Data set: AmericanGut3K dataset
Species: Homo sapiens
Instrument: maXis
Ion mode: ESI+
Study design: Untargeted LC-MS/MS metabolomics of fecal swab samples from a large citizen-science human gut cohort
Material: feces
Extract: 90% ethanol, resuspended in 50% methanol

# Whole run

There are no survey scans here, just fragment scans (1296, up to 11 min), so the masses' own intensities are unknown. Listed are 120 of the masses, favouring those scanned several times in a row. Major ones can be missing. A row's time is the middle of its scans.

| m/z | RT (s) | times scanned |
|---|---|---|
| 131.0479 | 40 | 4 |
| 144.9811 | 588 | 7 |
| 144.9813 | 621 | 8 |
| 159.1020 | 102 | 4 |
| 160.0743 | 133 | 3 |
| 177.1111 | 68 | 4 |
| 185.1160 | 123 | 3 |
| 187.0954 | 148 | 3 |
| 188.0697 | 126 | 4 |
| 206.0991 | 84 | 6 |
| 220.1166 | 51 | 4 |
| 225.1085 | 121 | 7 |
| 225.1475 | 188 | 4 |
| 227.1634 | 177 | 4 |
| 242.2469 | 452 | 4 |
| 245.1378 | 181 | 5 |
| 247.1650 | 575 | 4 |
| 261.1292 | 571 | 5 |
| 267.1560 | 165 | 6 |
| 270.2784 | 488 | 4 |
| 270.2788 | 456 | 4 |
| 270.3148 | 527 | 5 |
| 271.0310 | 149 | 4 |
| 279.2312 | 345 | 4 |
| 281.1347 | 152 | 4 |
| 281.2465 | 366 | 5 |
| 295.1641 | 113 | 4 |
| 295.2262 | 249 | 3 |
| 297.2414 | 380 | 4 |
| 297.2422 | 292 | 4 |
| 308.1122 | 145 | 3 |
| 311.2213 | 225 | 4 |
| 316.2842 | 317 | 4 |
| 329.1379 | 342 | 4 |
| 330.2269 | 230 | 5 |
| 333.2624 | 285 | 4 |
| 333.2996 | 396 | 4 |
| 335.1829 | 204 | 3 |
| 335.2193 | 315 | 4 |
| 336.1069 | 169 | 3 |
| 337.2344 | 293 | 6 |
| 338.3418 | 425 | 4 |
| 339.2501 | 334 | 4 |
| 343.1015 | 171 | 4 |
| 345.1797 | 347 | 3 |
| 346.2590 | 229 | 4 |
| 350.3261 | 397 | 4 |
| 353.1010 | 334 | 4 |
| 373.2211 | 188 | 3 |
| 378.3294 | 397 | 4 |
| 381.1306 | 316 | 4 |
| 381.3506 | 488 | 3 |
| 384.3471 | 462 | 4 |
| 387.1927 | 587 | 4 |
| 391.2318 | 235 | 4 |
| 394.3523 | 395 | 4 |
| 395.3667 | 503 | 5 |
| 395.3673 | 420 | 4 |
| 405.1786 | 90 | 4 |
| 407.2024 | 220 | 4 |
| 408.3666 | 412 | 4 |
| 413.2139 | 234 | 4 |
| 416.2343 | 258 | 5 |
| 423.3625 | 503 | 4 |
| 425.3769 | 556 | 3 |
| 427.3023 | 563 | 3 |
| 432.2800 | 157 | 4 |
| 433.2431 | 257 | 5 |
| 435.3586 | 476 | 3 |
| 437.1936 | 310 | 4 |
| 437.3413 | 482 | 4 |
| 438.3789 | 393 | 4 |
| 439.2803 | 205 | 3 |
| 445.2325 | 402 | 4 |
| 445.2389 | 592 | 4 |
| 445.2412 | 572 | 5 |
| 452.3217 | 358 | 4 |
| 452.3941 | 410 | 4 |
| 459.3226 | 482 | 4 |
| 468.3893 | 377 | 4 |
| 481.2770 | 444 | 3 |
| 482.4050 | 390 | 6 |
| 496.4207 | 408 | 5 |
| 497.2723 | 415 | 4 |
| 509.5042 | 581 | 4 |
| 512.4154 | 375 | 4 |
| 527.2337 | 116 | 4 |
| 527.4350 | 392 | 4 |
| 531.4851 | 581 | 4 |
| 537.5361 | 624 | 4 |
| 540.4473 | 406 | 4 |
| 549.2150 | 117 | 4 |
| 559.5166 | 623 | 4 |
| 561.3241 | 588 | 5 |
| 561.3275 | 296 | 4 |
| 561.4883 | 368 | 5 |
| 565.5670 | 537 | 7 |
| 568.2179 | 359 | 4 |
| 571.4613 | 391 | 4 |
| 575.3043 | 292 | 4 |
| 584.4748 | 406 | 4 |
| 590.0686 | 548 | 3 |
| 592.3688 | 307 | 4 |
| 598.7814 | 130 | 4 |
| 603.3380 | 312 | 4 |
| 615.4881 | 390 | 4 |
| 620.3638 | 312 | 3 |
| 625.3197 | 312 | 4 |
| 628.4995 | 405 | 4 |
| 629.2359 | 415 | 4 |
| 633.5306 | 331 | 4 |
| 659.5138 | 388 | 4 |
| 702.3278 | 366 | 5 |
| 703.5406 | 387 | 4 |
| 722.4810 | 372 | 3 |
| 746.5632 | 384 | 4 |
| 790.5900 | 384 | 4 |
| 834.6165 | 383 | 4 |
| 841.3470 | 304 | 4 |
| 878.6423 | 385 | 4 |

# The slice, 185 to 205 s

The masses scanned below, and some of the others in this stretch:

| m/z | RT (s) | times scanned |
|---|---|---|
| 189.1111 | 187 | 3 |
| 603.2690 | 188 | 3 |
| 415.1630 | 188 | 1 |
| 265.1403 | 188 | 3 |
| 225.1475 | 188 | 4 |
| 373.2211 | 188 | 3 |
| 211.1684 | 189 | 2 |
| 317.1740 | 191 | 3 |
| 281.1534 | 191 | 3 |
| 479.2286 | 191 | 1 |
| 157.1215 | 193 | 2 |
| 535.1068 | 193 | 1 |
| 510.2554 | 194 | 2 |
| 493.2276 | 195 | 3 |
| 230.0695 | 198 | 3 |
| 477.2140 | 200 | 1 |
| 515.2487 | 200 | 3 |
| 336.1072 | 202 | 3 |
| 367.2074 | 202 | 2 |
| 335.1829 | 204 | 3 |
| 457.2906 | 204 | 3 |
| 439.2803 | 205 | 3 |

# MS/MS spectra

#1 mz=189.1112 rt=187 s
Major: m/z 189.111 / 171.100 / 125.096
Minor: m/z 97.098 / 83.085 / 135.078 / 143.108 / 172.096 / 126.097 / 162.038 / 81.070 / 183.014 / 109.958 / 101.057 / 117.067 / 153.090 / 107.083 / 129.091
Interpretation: Neutral formula C9H16O4 ([M+H]+); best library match Azelaic acid, SMILES O=C(O)CCCCCCCC(=O)O. Lipid shorthand: FA 9:1;O2. Class: Fatty Acyls.
Peak formulas, by exact mass: m/z 189.111 C9H17O4+ (precursor) | m/z 171.100 C9H15O3+ (loss of H2O) | m/z 153.090 C9H13O2+ (loss of 2 H2O) | m/z 125.096 C8H13O+ (loss of CH2O2 + H2O) | m/z 83.085 C6H11+

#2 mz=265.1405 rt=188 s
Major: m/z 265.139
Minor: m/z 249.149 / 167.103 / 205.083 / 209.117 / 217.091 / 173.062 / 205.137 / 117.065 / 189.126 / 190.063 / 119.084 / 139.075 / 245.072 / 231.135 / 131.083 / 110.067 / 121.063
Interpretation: Losses from the precursor: C6H10O4 to 119.084. Small ions: 117.065 C4H9N2O2+. No confident formula. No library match.

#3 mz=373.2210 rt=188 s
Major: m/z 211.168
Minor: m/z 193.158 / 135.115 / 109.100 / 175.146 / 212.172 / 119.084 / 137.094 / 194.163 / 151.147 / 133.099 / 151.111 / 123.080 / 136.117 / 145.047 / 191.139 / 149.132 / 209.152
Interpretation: Putatively 3,5,5-Trimethyl-4-[3-(beta-D-glucopyranosyloxy)butyl]-2-cyclohexene-1-one (C19H32O7, [M+H]+): CC1=CC(=O)CC(C)(C)C1CCC(C)OC1OC(CO)C(O)C(O)C1O No standard was run, so an isomer is possible.
Peak formulas, by exact mass: m/z 211.168 C13H23O2+ | m/z 193.158 C13H21O+ | m/z 151.147 C11H19+ | m/z 151.111 C10H15O+ | m/z 149.132 C11H17+ | m/z 123.080 C8H11O+

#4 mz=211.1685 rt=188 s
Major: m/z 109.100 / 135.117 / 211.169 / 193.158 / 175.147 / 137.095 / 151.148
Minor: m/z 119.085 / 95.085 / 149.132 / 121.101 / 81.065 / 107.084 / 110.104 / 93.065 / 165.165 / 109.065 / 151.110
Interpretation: The ion is C13H23O2+. Possibly formed in the source.
Peak formulas, by exact mass: m/z 211.169 C13H23O2+ (precursor) | m/z 193.158 C13H21O+ (loss of H2O) | m/z 175.147 C13H19+ (loss of 2 H2O) | m/z 151.148 C11H19+ (loss of C2H4O2) | m/z 151.110 C10H15O+ (loss of C3H8O) | m/z 149.132 C11H17+ (loss of C2H6O2) | m/z 135.117 C10H15+ (loss of C3H8O2) | m/z 121.101 C9H13+ (loss of C4H10O2) | m/z 109.065 C7H9O+ | m/z 95.085 C7H11+

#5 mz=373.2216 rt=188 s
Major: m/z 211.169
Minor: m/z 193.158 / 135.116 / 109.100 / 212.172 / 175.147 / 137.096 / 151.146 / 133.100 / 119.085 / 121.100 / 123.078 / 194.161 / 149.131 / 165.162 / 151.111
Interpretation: [M+H]+ of C19H32O7; a weak lead is CC1=C(CCC(C)OC2OC(CO)C(O)C(O)C2O)C(C)(C)CC(=O)C1 or something close to it. Likely class: Fatty Acyls.
Peak formulas, by exact mass: m/z 211.169 C13H23O2+ | m/z 193.158 C13H21O+ | m/z 175.147 C13H19+ | m/z 137.096 C9H13O+ | m/z 135.116 C10H15+ | m/z 133.100 C10H13+ | m/z 121.100 C9H13+ | m/z 119.085 C9H11+

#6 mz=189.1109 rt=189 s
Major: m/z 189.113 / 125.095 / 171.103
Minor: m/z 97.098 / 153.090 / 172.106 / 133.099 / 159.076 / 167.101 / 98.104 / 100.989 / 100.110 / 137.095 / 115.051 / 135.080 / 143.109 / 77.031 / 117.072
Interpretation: The ion is C9H17O4+. This scan alone may not settle the call.

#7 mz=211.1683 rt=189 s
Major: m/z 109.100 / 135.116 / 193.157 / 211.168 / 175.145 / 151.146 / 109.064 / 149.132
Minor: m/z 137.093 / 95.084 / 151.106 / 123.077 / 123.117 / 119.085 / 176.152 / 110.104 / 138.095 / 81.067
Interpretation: Ion C13H23O2+, likely [M+H]+ of C13H22O2; structure open. This scan alone may not settle the call.
Peak formulas, by exact mass: m/z 211.168 C13H23O2+ (precursor) | m/z 193.157 C13H21O+ (loss of H2O) | m/z 149.132 C11H17+ (loss of C2H6O2) | m/z 135.116 C10H15+ (loss of C3H8O2) | m/z 123.117 C9H15+ (loss of C4H8O2) | m/z 109.100 C8H13+ | m/z 109.064 C7H9O+

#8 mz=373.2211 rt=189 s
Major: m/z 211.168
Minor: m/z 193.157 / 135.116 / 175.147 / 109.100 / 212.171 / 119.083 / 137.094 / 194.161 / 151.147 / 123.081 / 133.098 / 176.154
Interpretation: [M+H]+ of C19H32O7; a weak lead is CC1=C(CCC(C)OC2OC(CO)C(O)C(O)C2O)C(C)(C)CC(=O)C1 or something close to it. Likely class: Fatty Acyls.
Peak formulas, by exact mass: m/z 211.168 C13H23O2+ | m/z 175.147 C13H19+ | m/z 151.147 C11H19+ | m/z 135.116 C10H15+ | m/z 123.081 C8H11O+ | m/z 109.100 C8H13+

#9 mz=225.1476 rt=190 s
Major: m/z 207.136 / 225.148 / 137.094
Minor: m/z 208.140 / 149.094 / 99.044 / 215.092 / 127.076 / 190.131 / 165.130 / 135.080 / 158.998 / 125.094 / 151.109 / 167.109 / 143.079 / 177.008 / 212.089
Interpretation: The ion is C13H21O3+. This scan alone may not settle the call.
Peak formulas, by exact mass: m/z 225.148 C13H21O3+ (precursor) | m/z 207.136 C13H19O2+ (loss of H2O) | m/z 135.080 C9H11O+ (loss of C4H10O2) | m/z 127.076 C7H11O2+ (loss of C6H10O) | m/z 99.044 C5H7O2+

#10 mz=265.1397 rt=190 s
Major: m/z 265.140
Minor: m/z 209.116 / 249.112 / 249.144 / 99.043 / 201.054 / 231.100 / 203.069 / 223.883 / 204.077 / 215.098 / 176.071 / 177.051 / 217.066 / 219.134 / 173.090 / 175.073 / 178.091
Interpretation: Losses from the precursor: CH2O2 to 219.134. No confident formula. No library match.

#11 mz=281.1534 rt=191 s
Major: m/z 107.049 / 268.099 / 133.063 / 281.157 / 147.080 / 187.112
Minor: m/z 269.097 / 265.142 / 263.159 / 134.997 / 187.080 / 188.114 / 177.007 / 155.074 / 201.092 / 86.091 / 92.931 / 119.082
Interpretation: Tentative composition C19H21O2+. Possibly formed in the source.

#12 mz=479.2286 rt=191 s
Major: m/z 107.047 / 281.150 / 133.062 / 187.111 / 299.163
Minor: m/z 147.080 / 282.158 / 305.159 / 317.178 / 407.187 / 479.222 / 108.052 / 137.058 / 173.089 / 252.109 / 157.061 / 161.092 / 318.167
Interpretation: Tentative composition C25H35O9+. This scan alone may not settle the call. Much of the strong signal is not assigned to this ion.

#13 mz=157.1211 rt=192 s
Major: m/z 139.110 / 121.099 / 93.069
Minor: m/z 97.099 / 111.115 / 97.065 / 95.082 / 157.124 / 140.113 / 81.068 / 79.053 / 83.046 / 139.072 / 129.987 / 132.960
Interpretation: Tentative composition C9H17O2+. Possibly formed in the source.

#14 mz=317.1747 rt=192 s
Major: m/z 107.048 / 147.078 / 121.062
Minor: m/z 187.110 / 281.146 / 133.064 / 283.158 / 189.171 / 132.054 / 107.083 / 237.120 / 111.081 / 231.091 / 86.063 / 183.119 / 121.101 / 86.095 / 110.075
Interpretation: The ion is C19H25O4+. This scan alone may not settle the call. Much of the strong signal is not assigned to this ion.

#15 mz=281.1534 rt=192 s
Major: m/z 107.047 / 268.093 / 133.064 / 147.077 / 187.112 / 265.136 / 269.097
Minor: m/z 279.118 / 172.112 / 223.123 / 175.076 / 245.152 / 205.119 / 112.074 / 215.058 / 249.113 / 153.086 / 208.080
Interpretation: Tentative composition C19H21O2+. Possibly formed in the source. Much of the strong signal is not assigned to this ion.

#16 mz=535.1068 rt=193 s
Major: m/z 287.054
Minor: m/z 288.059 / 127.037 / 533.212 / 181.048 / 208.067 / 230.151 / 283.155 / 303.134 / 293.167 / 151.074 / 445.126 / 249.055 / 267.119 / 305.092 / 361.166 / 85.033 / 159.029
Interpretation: Ion C24H23O14+, likely [M+H]+ of C24H22O14; structure open. Likely class: Flavonoids.
Peak formulas, by exact mass: m/z 287.054 C15H11O6+ | m/z 181.048 C9H9O4+
Chance of each structure: Luteolin 7-O-(6''-malonylglucoside), O=C(O)CC(=O)OCC1OC(Oc2cc(O)c3c(=O)cc(-c4ccc(O)c(O)c4)oc3c2)C(O)C(O)C1O as [M+H]+ 0.07 | O=C(O)CC(=O)OCC1OC(Oc2cc3c(O)cc(O)cc3[o+]c2-c2ccc(O)c(O)c2)C(O)C(O)C1O as [M]+ 0.05 | not listed 0.88

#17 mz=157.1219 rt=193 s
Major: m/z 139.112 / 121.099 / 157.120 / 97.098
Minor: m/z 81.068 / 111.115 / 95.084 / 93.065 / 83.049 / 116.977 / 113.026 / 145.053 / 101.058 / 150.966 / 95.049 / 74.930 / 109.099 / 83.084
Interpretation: Tentative composition C9H17O2+. Possibly formed in the source.

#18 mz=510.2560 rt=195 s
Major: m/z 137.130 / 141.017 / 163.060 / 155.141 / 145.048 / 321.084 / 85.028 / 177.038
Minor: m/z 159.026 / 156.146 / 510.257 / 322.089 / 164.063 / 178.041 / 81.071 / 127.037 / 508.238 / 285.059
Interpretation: Tentative composition C22H40NO12+. This ion alone may not settle the call.

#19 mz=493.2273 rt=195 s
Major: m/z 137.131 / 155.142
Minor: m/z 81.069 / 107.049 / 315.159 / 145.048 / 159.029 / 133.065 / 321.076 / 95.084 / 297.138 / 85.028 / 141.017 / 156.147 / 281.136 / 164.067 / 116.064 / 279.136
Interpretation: Tentative composition C22H37O12+. Much of the strong signal is not assigned to this ion.

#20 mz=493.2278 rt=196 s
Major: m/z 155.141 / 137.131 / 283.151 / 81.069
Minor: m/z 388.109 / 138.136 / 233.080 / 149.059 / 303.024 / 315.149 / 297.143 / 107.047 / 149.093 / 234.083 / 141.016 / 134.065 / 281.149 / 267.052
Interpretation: Tentative composition C22H37O12+. This scan alone may not settle the call.

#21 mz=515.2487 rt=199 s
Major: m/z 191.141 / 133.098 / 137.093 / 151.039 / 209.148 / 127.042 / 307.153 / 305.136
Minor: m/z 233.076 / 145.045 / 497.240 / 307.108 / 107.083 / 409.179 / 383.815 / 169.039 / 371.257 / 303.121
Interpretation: Losses from the precursor: H2O to 497.240, C12H20O10 to 191.141. No confident formula. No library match.

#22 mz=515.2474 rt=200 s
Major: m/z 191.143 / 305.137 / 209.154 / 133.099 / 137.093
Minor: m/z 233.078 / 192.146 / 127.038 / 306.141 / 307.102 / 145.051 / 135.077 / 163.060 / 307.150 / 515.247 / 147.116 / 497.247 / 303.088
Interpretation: Ion C25H39O11+, likely [M+H]+ of C25H38O11; structure open.
Peak formulas, by exact mass: m/z 515.247 C25H39O11+ (precursor) | m/z 307.102 C12H19O9+ | m/z 305.137 C17H21O5+ | m/z 209.154 C13H21O2+ | m/z 191.143 C13H19O+ | m/z 163.060 C6H11O5+ | m/z 147.116 C11H15+ | m/z 127.038 C6H7O3+

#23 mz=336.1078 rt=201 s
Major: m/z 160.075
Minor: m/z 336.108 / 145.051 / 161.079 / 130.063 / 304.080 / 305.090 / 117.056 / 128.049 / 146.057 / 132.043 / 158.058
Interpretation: [M+H]+ of C16H17NO7; a weak lead is COn1cc(CC2(O)C(=O)OC3C(O)COC32O)c2ccccc21 or something close to it.
Peak formulas, by exact mass: m/z 336.108 C16H18NO7+ (precursor) | m/z 304.080 C15H14NO6+ (loss of CH4O) | m/z 160.075 C10H10NO+ | m/z 145.051 C9H7NO+•

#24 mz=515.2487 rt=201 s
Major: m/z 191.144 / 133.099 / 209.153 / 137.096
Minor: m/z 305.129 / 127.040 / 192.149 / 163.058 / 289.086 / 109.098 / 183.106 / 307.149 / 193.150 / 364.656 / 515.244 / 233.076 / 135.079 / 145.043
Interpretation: Ion C25H39O11+, likely [M+H]+ of C25H38O11; structure open.

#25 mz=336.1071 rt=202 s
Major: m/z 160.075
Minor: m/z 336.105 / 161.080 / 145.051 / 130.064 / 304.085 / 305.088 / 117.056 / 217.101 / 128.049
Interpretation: [M+H]+ of C16H17NO7; a weak lead is COn1cc(CC2(O)C(=O)OC3C(O)COC32O)c2ccccc21 or something close to it.
Peak formulas, by exact mass: m/z 336.105 C16H18NO7+ (precursor) | m/z 160.075 C10H10NO+ | m/z 130.064 C9H8N+

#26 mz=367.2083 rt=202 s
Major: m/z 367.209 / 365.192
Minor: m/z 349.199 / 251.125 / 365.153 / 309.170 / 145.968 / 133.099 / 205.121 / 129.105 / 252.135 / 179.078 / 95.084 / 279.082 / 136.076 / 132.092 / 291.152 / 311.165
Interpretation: Tentative composition C18H32NaO6+.

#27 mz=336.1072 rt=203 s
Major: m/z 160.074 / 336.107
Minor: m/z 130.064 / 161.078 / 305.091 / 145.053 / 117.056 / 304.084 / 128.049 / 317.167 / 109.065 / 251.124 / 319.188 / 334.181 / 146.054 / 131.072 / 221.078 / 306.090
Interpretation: [M+H]+ of C16H17NO7; a weak lead is COn1cc(CC2(O)C(=O)OC3C(O)COC32O)c2ccccc21 or something close to it.
Peak formulas, by exact mass: m/z 336.107 C16H18NO7+ (precursor) | m/z 160.074 C10H10NO+ | m/z 130.064 C9H8N+ | m/z 128.049 C9H6N+

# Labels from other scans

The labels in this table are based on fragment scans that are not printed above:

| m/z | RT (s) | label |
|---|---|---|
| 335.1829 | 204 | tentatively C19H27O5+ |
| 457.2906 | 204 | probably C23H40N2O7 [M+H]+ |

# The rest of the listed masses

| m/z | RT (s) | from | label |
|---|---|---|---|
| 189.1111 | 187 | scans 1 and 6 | putatively Azelaic acid, C9H16O4 [M+H]+ |
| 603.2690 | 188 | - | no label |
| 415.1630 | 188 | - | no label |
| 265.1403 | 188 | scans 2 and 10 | no label |
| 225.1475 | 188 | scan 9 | probably C13H21O3+ |
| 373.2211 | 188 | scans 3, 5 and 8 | putatively 3,5,5-Trimethyl-4-[3-(beta-D-glucopyranosyloxy)butyl]-2-cyclohexene-1-one or an isomer, C19H32O7 [M+H]+ |
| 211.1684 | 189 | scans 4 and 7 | probably C13H22O2 [M+H]+ |
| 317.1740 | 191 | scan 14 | probably C19H25O4+ (the spectrum may be mixed) |
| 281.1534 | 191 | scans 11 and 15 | tentatively C19H21O2+ |
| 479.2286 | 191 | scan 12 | tentatively C25H35O9+ (the spectrum may be mixed) |
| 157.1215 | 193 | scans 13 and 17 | tentatively C9H17O2+ |
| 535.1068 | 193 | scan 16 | probably C24H22O14 [M+H]+ |
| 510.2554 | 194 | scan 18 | tentatively C22H40NO12+ |
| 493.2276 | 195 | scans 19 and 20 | tentatively C22H37O12+ (the spectrum may be mixed) |
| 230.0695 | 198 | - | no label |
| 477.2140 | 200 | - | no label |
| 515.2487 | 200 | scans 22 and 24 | probably C25H38O11 [M+H]+ |
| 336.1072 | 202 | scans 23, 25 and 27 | tentatively COn1cc(CC2(O)C(=O)OC3C(O)COC32O)c2ccccc21 or an isomer, C16H17NO7 [M+H]+ |
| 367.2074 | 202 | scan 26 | tentatively C18H32NaO6+ |
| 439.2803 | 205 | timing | probably [M+H-H2O]+ of the molecule that gives 457.2906 (C23H40N2O7) |

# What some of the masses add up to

- At 204 s, 2 masses probably come from one molecule, C23H40N2O7: 457.2906 [M+H]+ and 439.2803 [M+H-H2O]+.